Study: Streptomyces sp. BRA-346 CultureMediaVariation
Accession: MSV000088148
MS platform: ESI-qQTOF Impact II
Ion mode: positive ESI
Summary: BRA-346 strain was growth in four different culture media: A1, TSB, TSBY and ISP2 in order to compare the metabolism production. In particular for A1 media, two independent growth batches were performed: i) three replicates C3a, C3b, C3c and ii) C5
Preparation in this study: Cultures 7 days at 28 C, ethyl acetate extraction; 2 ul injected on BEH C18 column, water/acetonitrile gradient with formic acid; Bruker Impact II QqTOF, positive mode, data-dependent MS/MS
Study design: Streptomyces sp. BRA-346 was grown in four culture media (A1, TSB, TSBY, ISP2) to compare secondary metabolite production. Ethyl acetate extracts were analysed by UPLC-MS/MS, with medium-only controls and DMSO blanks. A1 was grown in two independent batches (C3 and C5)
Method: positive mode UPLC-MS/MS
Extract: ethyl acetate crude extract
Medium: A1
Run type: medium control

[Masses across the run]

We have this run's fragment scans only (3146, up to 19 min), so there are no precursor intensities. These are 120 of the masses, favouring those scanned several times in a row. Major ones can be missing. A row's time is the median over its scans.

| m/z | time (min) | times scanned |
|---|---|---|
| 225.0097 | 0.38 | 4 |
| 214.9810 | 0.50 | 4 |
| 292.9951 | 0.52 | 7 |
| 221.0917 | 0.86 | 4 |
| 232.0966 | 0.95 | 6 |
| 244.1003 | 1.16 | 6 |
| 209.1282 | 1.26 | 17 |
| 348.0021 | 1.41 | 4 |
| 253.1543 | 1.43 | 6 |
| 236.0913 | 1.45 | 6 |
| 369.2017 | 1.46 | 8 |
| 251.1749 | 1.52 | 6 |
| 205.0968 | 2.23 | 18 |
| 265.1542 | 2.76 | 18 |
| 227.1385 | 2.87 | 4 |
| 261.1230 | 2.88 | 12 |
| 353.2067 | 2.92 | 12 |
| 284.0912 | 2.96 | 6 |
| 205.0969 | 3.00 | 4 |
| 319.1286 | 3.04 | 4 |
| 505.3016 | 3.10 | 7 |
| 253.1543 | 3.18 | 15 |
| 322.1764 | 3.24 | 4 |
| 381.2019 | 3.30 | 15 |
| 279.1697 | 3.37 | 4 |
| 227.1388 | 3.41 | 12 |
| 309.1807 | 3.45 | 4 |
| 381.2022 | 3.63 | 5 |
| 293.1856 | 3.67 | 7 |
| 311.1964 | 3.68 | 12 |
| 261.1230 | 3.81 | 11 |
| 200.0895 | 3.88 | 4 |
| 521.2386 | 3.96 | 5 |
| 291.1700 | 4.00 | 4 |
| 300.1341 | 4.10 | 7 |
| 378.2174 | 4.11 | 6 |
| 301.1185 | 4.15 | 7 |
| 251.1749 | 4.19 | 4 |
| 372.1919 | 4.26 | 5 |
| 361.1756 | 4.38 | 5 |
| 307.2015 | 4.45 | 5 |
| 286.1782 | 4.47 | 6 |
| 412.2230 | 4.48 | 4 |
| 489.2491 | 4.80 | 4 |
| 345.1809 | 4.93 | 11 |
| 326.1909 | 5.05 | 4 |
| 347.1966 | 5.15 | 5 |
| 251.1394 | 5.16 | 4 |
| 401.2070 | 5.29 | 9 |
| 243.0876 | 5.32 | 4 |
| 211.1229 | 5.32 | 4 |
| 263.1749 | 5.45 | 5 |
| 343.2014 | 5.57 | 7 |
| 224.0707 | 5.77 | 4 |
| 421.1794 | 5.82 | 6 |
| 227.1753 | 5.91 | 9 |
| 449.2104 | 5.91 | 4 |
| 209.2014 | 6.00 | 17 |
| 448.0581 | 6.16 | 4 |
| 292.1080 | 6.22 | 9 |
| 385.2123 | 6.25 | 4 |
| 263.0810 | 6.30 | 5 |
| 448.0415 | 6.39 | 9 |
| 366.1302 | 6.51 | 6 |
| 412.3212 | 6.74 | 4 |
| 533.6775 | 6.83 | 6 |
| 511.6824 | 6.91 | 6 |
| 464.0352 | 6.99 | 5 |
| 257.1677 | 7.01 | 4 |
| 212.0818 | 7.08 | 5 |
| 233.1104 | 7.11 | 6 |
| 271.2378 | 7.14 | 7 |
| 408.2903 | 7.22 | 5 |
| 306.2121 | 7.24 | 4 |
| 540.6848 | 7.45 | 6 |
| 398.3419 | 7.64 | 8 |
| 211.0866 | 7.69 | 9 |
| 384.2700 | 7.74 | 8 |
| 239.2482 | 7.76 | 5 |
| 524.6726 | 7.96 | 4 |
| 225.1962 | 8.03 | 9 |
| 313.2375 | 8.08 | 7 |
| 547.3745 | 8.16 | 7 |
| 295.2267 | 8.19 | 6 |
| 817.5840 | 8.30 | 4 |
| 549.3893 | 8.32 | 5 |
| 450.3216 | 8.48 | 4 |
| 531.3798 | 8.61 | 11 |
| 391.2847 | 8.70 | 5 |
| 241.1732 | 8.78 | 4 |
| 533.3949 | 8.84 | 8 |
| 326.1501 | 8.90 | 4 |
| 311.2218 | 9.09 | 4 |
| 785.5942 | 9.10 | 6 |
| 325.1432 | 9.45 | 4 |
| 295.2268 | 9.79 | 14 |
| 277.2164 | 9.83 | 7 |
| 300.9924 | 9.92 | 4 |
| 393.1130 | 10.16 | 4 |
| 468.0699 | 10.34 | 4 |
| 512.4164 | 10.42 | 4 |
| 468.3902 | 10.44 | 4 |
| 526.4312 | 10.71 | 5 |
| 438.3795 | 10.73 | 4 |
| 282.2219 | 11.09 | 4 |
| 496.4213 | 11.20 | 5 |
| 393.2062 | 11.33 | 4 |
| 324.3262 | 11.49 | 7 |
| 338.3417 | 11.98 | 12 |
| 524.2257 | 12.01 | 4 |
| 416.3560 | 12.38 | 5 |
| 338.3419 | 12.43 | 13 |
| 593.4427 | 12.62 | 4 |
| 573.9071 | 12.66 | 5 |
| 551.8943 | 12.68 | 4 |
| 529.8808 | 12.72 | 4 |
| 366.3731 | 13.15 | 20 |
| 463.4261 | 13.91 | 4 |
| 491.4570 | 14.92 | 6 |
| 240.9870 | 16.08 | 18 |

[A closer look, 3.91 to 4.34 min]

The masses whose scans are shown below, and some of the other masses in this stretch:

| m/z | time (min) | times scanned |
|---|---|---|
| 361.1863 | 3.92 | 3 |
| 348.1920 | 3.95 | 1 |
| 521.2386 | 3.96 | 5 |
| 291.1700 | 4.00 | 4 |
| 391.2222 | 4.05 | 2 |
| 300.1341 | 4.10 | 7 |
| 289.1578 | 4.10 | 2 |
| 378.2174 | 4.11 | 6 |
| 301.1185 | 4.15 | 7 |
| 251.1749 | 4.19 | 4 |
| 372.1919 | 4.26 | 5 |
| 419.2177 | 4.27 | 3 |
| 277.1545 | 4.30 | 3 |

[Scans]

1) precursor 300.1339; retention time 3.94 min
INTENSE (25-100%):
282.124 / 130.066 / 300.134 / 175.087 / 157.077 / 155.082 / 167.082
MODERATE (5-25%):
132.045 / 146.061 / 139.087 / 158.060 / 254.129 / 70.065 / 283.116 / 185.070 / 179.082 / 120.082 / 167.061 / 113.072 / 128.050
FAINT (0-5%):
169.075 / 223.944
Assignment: Tentatively O=C1C2CC3(O)c4ccccc4NC3N2C(=O)C2CCCN12 or a related isomer (C16H17N3O3, [M+H]+).
Fragment ions:
300.134 C16H18N3O3+ (precursor)
282.124 C16H16N3O2+
254.129 C15H16N3O+
179.082 C9H11N2O2+
175.087 C10H11N2O+
167.082 C8H11N2O2+
167.061 C11H7N2+
158.060 C10H8NO+
157.077 C10H9N2+
155.082 C7H11N2O2+
146.061 C9H8NO+
139.087 C7H11N2O+
132.045 C8H6NO+
130.066 C9H8N+
128.050 C9H6N+
120.082 C8H10N+
113.072 C5H9N2O+
70.065 C4H8N+

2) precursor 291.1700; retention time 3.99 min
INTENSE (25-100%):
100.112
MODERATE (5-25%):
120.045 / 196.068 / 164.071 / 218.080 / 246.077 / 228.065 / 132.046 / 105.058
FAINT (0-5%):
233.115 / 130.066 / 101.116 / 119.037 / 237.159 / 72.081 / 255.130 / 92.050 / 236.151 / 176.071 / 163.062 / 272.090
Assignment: Likely formula C16H22N2O3 ([M+H]+, ion C16H23N2O3+).
Fragment ions:
164.071 C9H10NO2+
132.046 C8H6NO+
130.066 C9H8N+
120.045 C7H6NO+
100.112 C6H14N+
Candidates for C16H22N2O3 [M+H]+, with the chance of each:
0.19 2-(diethylamino)ethyl 4-(prop-2-enoylamino)benzoate, C=CC(=O)Nc1ccc(C(=O)OCCN(CC)CC)cc1
0.81 something else

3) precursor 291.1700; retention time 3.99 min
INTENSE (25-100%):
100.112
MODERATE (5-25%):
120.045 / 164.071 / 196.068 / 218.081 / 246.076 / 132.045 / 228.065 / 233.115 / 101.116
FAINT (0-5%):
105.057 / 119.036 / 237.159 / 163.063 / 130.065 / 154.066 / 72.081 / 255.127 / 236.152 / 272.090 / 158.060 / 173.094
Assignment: Likely formula C16H22N2O3 ([M+H]+, ion C16H23N2O3+).
Fragment ions:
218.081 C12H12NO3+
164.071 C9H10NO2+
132.045 C8H6NO+
120.045 C7H6NO+
100.112 C6H14N+
Candidates for C16H22N2O3 [M+H]+, with the chance of each:
0.19 2-(diethylamino)ethyl 4-(prop-2-enoylamino)benzoate, C=CC(=O)Nc1ccc(C(=O)OCCN(CC)CC)cc1
0.81 something else

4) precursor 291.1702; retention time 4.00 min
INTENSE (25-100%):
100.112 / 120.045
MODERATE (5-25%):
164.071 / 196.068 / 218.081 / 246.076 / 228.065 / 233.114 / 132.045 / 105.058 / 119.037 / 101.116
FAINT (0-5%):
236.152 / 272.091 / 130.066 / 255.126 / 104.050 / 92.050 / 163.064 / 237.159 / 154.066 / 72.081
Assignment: Likely formula C16H22N2O3 ([M+H]+, ion C16H23N2O3+).
Fragment ions:
218.081 C12H12NO3+
164.071 C9H10NO2+
132.045 C8H6NO+
130.066 C9H8N+
120.045 C7H6NO+
104.050 C7H6N+
100.112 C6H14N+
Candidates for C16H22N2O3 [M+H]+, with the chance of each:
0.19 2-(diethylamino)ethyl 4-(prop-2-enoylamino)benzoate, C=CC(=O)Nc1ccc(C(=O)OCCN(CC)CC)cc1
0.81 something else

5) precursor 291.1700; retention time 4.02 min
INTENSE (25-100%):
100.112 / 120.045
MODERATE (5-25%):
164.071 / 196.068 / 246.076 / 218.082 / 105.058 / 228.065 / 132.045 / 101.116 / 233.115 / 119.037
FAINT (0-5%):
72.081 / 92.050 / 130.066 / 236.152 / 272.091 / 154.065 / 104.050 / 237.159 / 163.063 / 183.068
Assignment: Likely formula C16H22N2O3 ([M+H]+, ion C16H23N2O3+).
Fragment ions:
218.082 C12H12NO3+
164.071 C9H10NO2+
132.045 C8H6NO+
120.045 C7H6NO+
100.112 C6H14N+
92.050 C6H6N+
72.081 C4H10N+
Candidates for C16H22N2O3 [M+H]+, with the chance of each:
0.19 2-(diethylamino)ethyl 4-(prop-2-enoylamino)benzoate, C=CC(=O)Nc1ccc(C(=O)OCCN(CC)CC)cc1
0.81 something else

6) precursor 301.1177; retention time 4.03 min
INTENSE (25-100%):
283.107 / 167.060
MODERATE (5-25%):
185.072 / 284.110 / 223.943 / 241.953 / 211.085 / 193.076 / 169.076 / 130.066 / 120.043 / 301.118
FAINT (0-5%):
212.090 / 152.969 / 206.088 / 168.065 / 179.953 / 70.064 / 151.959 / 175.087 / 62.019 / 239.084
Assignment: Best ion formula, uncertain: C16H17N2O4+. The call may need more than this one scan.

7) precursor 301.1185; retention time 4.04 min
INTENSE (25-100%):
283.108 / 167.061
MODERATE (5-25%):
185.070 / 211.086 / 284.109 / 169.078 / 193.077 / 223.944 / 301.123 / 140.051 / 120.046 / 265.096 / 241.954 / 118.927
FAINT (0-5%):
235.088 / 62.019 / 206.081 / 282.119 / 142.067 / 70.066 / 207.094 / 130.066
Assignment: Best ion formula, uncertain: C16H17N2O4+. The call may need more than this one scan.
Fragment ions:
301.123 C16H17N2O4+ (precursor)
283.108 C16H15N2O3+
235.088 C15H11N2O+
211.086 C10H13NO4+•
206.081 C11H12NO3+
193.077 C13H9N2+
169.078 C11H9N2+
167.061 C11H7N2+
140.051 C10H6N+

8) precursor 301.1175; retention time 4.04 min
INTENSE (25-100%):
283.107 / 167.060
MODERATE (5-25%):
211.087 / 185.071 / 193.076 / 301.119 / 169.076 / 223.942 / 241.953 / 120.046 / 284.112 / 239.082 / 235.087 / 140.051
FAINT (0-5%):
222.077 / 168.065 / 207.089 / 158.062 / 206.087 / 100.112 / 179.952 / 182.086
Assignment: Tentatively 3,4,5-trihydroxy-1-(9H-pyrido[3,4-b]indol-1-yl)pentan-1-one, O=C(CC(O)C(O)CO)c1nccc2c1[nH]c1ccccc12 (C16H16N2O4, [M+H]+).
Fragment ions:
301.119 C16H17N2O4+ (precursor)
283.107 C16H15N2O3+
239.082 C14H11N2O2+
235.087 C15H11N2O+
222.077 C11H12NO4+
211.087 C13H11N2O+
193.076 C13H9N2+
185.071 C11H9N2O+
169.076 C11H9N2+
167.060 C11H7N2+
140.051 C10H6N+
Candidates for C16H16N2O4 [M+H]+, with the chance of each:
0.56 3,4,5-trihydroxy-1-(9H-pyrido[3,4-b]indol-1-yl)pentan-1-one, O=C(CC(O)C(O)CO)c1nccc2c1[nH]c1ccccc12
0.44 something else

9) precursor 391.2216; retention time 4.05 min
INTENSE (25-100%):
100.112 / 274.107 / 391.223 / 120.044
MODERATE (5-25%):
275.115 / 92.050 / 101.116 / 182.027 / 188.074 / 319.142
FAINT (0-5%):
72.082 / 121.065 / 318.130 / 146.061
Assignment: Likely formula C21H30N2O5 ([M+H]+, ion C21H31N2O5+).
Fragment ions:
391.223 C21H31N2O5+ (precursor)
274.107 C15H16NO4+
121.065 C8H9O+
120.044 C7H6NO+
100.112 C6H14N+
92.050 C6H6N+
Candidates for C21H30N2O5 [M+H]+, with the chance of each:
0.28 CCN(CC)CCOC(=O)c1ccc(NC(=O)C2CCCCC2C(=O)O)cc1
0.04 CC=CC(O)C1OC(=O)CC1Nc1ccc(C(=O)OCCN(CC)CC)cc1 (in silico)
0.68 something else

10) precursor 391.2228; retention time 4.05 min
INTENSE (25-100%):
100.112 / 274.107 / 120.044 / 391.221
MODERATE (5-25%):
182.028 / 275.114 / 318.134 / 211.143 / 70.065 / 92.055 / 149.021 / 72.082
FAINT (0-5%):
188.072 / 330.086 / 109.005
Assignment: Fragments with one fitting formula: 100.112 C6H14N+, 72.082 C4H10N+, 70.065 C4H8N+.

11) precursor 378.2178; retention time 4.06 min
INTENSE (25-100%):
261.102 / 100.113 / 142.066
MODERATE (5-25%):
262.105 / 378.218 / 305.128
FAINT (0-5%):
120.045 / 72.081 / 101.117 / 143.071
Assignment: Likely formula C23H27N3O2 ([M+H]+, ion C23H28N3O2+).
Fragment ions:
378.218 C23H28N3O2+ (precursor)
305.128 C19H17N2O2+
142.066 C10H8N+
100.113 C6H14N+
Candidates for C23H27N3O2 [M+H]+, with the chance of each:
0.12 CCN(CC)CCOC(=O)c1ccc(NCc2cnc3ccccc3c2)cc1 (in silico)
0.88 something else

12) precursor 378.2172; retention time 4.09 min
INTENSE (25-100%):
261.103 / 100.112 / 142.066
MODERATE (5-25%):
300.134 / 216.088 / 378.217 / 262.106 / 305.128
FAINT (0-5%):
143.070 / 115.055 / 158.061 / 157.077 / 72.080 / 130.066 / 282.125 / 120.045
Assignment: Likely formula C23H27N3O2 ([M+H]+, ion C23H28N3O2+).
Fragment ions:
378.217 C23H28N3O2+ (precursor)
305.128 C19H17N2O2+
261.103 C17H13N2O+
142.066 C10H8N+
100.112 C6H14N+
Candidates for C23H27N3O2 [M+H]+, with the chance of each:
0.12 CCN(CC)CCOC(=O)c1ccc(NCc2cnc3ccccc3c2)cc1 (in silico)
0.88 something else

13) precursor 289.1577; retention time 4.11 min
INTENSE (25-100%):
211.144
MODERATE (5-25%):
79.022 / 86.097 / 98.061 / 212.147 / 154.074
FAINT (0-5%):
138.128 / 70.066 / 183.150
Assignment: Ranked ion formulas (unconfirmed): C13H25N2O3S+, score 0.86. The first would be C13H24N2O3S as [M+H]+. If C13H25N2O3S+: fragments: 211.144 C11H19N2O2+, 98.061 C5H8NO+, 86.097 C5H12N+, 79.022 C2H7OS+.

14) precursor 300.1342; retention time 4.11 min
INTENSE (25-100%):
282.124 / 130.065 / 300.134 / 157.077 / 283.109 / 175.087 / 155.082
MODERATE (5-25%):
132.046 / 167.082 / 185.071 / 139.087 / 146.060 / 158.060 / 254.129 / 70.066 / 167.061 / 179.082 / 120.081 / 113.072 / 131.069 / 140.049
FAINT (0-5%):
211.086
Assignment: Ion formula C16H18N3O3+; adduct and structure open.
Fragment ions:
300.134 C16H18N3O3+ (precursor)
283.109 C16H15N2O3+
282.124 C16H16N3O2+
254.129 C15H16N3O+
211.086 C13H11N2O+
185.071 C11H9N2O+
179.082 C9H11N2O2+
175.087 C10H11N2O+
167.082 C8H11N2O2+
167.061 C11H7N2+
158.060 C10H8NO+
157.077 C10H9N2+
155.082 C7H11N2O2+
146.060 C9H8NO+
140.049 C10H6N+
139.087 C7H11N2O+
132.046 C8H6NO+
130.065 C9H8N+
120.081 C8H10N+
113.072 C5H9N2O+
70.066 C4H8N+

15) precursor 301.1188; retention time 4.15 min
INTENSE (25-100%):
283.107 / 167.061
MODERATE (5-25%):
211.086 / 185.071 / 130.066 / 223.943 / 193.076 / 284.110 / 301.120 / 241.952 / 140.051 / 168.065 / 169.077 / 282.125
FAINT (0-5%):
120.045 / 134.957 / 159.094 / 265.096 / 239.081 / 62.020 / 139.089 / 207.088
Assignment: Tentatively 3,4,5-trihydroxy-1-(9H-pyrido[3,4-b]indol-1-yl)pentan-1-one, O=C(CC(O)C(O)CO)c1nccc2c1[nH]c1ccccc12 (C16H16N2O4, [M+H]+).
Fragment ions:
301.120 C16H17N2O4+ (precursor)
283.107 C16H15N2O3+
239.081 C14H11N2O2+
211.086 C13H11N2O+
193.076 C13H9N2+
185.071 C11H9N2O+
169.077 C11H9N2+
167.061 C11H7N2+
130.066 C9H8N+
120.045 C7H6NO+
Candidates for C16H16N2O4 [M+H]+, with the chance of each:
0.55 3,4,5-trihydroxy-1-(9H-pyrido[3,4-b]indol-1-yl)pentan-1-one, O=C(CC(O)C(O)CO)c1nccc2c1[nH]c1ccccc12
0.45 something else

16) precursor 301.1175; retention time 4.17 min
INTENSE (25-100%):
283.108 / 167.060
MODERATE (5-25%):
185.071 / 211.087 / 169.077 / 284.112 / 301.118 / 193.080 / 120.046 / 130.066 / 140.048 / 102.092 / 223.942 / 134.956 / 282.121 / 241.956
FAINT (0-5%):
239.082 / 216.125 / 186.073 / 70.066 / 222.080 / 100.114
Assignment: Tentatively 3,4,5-trihydroxy-1-(9H-pyrido[3,4-b]indol-1-yl)pentan-1-one, O=C(CC(O)C(O)CO)c1nccc2c1[nH]c1ccccc12 (C16H16N2O4, [M+H]+).
Fragment ions:
301.118 C16H17N2O4+ (precursor)
283.108 C16H15N2O3+
239.082 C14H11N2O2+
211.087 C13H11N2O+
185.071 C11H9N2O+
169.077 C11H9N2+
167.060 C11H7N2+
130.066 C9H8N+
Candidates for C16H16N2O4 [M+H]+, with the chance of each:
0.55 3,4,5-trihydroxy-1-(9H-pyrido[3,4-b]indol-1-yl)pentan-1-one, O=C(CC(O)C(O)CO)c1nccc2c1[nH]c1ccccc12
0.45 something else

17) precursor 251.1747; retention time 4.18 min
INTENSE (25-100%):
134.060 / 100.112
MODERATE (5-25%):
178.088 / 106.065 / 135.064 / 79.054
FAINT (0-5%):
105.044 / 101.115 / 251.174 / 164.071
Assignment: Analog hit: Procaine | CCN(CC)CCOC(=O)c1ccc(N)cc1 | [M+H]+ | delta +14.0157 | +CH2. Ion C14H23N2O2+, neutral C14H22N2O2. Reads as one more CH2 (methylated form or homolog). The formula is firmer than the structure.
Fragment ions:
251.174 C14H23N2O2+ (precursor)
178.088 C10H12NO2+
164.071 C9H10NO2+
134.060 C8H8NO+
106.065 C7H8N+
100.112 C6H14N+

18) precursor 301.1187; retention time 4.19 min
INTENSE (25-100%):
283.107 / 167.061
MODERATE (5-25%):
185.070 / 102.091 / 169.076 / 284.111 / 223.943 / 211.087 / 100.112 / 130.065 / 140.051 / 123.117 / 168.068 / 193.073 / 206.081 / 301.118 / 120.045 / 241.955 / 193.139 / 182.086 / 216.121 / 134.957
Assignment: Tentatively 3,4,5-trihydroxy-1-(9H-pyrido[3,4-b]indol-1-yl)pentan-1-one, O=C(CC(O)C(O)CO)c1nccc2c1[nH]c1ccccc12 (C16H16N2O4, [M+H]+). Class: Harmala alkaloids.
Fragment ions:
301.118 C16H17N2O4+ (precursor)
283.107 C16H15N2O3+
211.087 C13H11N2O+
206.081 C11H12NO3+
185.070 C8H11NO4+•
169.076 C11H9N2+
167.061 C11H7N2+
140.051 C10H6N+
130.065 C9H8N+
120.045 C7H6NO+
Candidates for C16H16N2O4 [M+H]+, with the chance of each:
0.53 3,4,5-trihydroxy-1-(9H-pyrido[3,4-b]indol-1-yl)pentan-1-one, O=C(CC(O)C(O)CO)c1nccc2c1[nH]c1ccccc12
0.47 something else

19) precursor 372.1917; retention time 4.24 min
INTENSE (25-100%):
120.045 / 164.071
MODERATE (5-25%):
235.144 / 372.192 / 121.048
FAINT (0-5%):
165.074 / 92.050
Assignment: Likely CCN(CCOC(=O)c1ccc(N)cc1)CCOC(=O)c1ccc(N)cc1 (C20H25N3O4, [M+H]+). Class: Benzene and substituted derivatives.
Fragment ions:
372.192 C20H26N3O4+ (precursor)
235.144 C13H19N2O2+ (piece *CCN(CC)CCOC(=O)c1ccc(N)cc1)
164.071 C9H10NO2+ (piece *CCOC(=O)c1ccc(N)cc1)
120.045 C7H6NO+ (piece *C(=O)c1ccc(N)cc1)
92.050 C6H6N+ (piece *c1ccc(N)cc1)
Candidates for C20H25N3O4 [M+H]+, with the chance of each:
0.72 CCN(CCOC(=O)c1ccc(N)cc1)CCOC(=O)c1ccc(N)cc1
0.28 something else

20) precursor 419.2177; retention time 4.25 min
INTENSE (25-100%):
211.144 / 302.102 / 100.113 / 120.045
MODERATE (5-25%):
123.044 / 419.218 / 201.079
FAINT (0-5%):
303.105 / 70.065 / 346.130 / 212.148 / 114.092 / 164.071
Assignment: Ranked ion formulas (unconfirmed): C22H31N2O6+, score 0.47. Fragments with one fitting formula: 100.113 C6H14N+.

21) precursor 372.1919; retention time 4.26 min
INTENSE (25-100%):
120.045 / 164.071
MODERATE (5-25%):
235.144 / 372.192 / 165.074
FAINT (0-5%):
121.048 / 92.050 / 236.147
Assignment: Likely CCN(CCOC(=O)c1ccc(N)cc1)CCOC(=O)c1ccc(N)cc1 (C20H25N3O4, [M+H]+).
Fragment ions:
372.192 C20H26N3O4+ (precursor)
235.144 C13H19N2O2+ (piece *CCN(CC)CCOC(=O)c1ccc(N)cc1)
164.071 C9H10NO2+ (piece *CCOC(=O)c1ccc(N)cc1)
120.045 C7H6NO+ (piece *C(=O)c1ccc(N)cc1)
92.050 C6H6N+ (piece *c1ccc(N)cc1)
Candidates for C20H25N3O4 [M+H]+, with the chance of each:
0.72 CCN(CCOC(=O)c1ccc(N)cc1)CCOC(=O)c1ccc(N)cc1
0.28 something else

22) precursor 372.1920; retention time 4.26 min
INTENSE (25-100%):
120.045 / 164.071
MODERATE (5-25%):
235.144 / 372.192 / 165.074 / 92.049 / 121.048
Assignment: Likely CCN(CCOC(=O)c1ccc(N)cc1)CCOC(=O)c1ccc(N)cc1 (C20H25N3O4, [M+H]+). Class: Benzene and substituted derivatives.
Fragment ions:
372.192 C20H26N3O4+ (precursor)
235.144 C13H19N2O2+ (piece *CCN(CC)CCOC(=O)c1ccc(N)cc1)
164.071 C9H10NO2+ (piece *CCOC(=O)c1ccc(N)cc1)
120.045 C7H6NO+ (piece *C(=O)c1ccc(N)cc1)
92.049 C6H6N+ (piece *c1ccc(N)cc1)
Candidates for C20H25N3O4 [M+H]+, with the chance of each:
0.72 CCN(CCOC(=O)c1ccc(N)cc1)CCOC(=O)c1ccc(N)cc1
0.28 something else

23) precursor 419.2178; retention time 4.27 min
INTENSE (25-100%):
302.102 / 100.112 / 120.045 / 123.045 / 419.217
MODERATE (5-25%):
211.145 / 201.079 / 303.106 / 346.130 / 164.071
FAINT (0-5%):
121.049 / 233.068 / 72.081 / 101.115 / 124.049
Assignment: Ranked ion formulas (unconfirmed): C22H31N2O6+, score 0.47. Fragments with one fitting formula: 123.045 C7H7O2+, 100.112 C6H14N+.

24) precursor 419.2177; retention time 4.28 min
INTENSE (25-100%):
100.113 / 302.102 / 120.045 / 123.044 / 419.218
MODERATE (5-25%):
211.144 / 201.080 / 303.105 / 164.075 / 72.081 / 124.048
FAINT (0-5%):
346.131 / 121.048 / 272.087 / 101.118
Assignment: Ranked ion formulas (unconfirmed): C22H31N2O6+, score 0.43. Fragments with one fitting formula: 100.113 C6H14N+, 72.081 C4H10N+.

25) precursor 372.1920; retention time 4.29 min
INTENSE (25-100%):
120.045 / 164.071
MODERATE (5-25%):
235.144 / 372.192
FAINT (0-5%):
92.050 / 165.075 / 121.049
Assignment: Likely CCN(CCOC(=O)c1ccc(N)cc1)CCOC(=O)c1ccc(N)cc1 (C20H25N3O4, [M+H]+).
Fragment ions:
372.192 C20H26N3O4+ (precursor)
235.144 C13H19N2O2+ (piece *CCN(CC)CCOC(=O)c1ccc(N)cc1)
164.071 C9H10NO2+ (piece *CCOC(=O)c1ccc(N)cc1)
120.045 C7H6NO+ (piece *C(=O)c1ccc(N)cc1)
92.050 C6H6N+ (piece *c1ccc(N)cc1)
Candidates for C20H25N3O4 [M+H]+, with the chance of each:
0.72 CCN(CCOC(=O)c1ccc(N)cc1)CCOC(=O)c1ccc(N)cc1
0.28 something else

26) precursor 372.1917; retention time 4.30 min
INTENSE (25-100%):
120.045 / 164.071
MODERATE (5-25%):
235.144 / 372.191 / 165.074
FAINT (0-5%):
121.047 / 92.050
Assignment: Likely CCN(CCOC(=O)c1ccc(N)cc1)CCOC(=O)c1ccc(N)cc1 (C20H25N3O4, [M+H]+). Class: Benzene and substituted derivatives.
Fragment ions:
372.191 C20H26N3O4+ (precursor)
235.144 C13H19N2O2+ (piece *CCN(CC)CCOC(=O)c1ccc(N)cc1)
164.071 C9H10NO2+ (piece *CCOC(=O)c1ccc(N)cc1)
120.045 C7H6NO+ (piece *C(=O)c1ccc(N)cc1)
Candidates for C20H25N3O4 [M+H]+, with the chance of each:
0.72 CCN(CCOC(=O)c1ccc(N)cc1)CCOC(=O)c1ccc(N)cc1
0.28 something else

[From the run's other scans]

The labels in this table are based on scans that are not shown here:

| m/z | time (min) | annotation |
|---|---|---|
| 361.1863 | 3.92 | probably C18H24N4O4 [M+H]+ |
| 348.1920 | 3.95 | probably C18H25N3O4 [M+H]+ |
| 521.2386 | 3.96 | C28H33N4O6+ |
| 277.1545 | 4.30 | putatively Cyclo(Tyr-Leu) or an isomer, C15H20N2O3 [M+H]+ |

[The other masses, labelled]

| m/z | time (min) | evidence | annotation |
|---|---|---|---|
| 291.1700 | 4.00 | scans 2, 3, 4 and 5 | probably C16H22N2O3 [M+H]+ |
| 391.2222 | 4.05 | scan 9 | probably C21H30N2O5 [M+H]+ |
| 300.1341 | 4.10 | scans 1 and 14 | tentatively O=C1C2CC3(O)c4ccccc4NC3N2C(=O)C2CCCN12 or an isomer, C16H17N3O3 [M+H]+ |
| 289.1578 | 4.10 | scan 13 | not assigned |
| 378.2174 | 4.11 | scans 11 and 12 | probably C23H27N3O2 [M+H]+ |
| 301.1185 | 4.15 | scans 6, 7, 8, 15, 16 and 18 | tentatively 3,4,5-trihydroxy-1-(9H-pyrido[3,4-b]indol-1-yl)pentan-1-one, C16H16N2O4 [M+H]+ |
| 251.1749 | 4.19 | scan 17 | probably C14H22N2O2 [M+H]+ |
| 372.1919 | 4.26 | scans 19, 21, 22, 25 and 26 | likely CCN(CCOC(=O)c1ccc(N)cc1)CCOC(=O)c1ccc(N)cc1, C20H25N3O4 [M+H]+ |
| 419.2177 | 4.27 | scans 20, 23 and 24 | not assigned |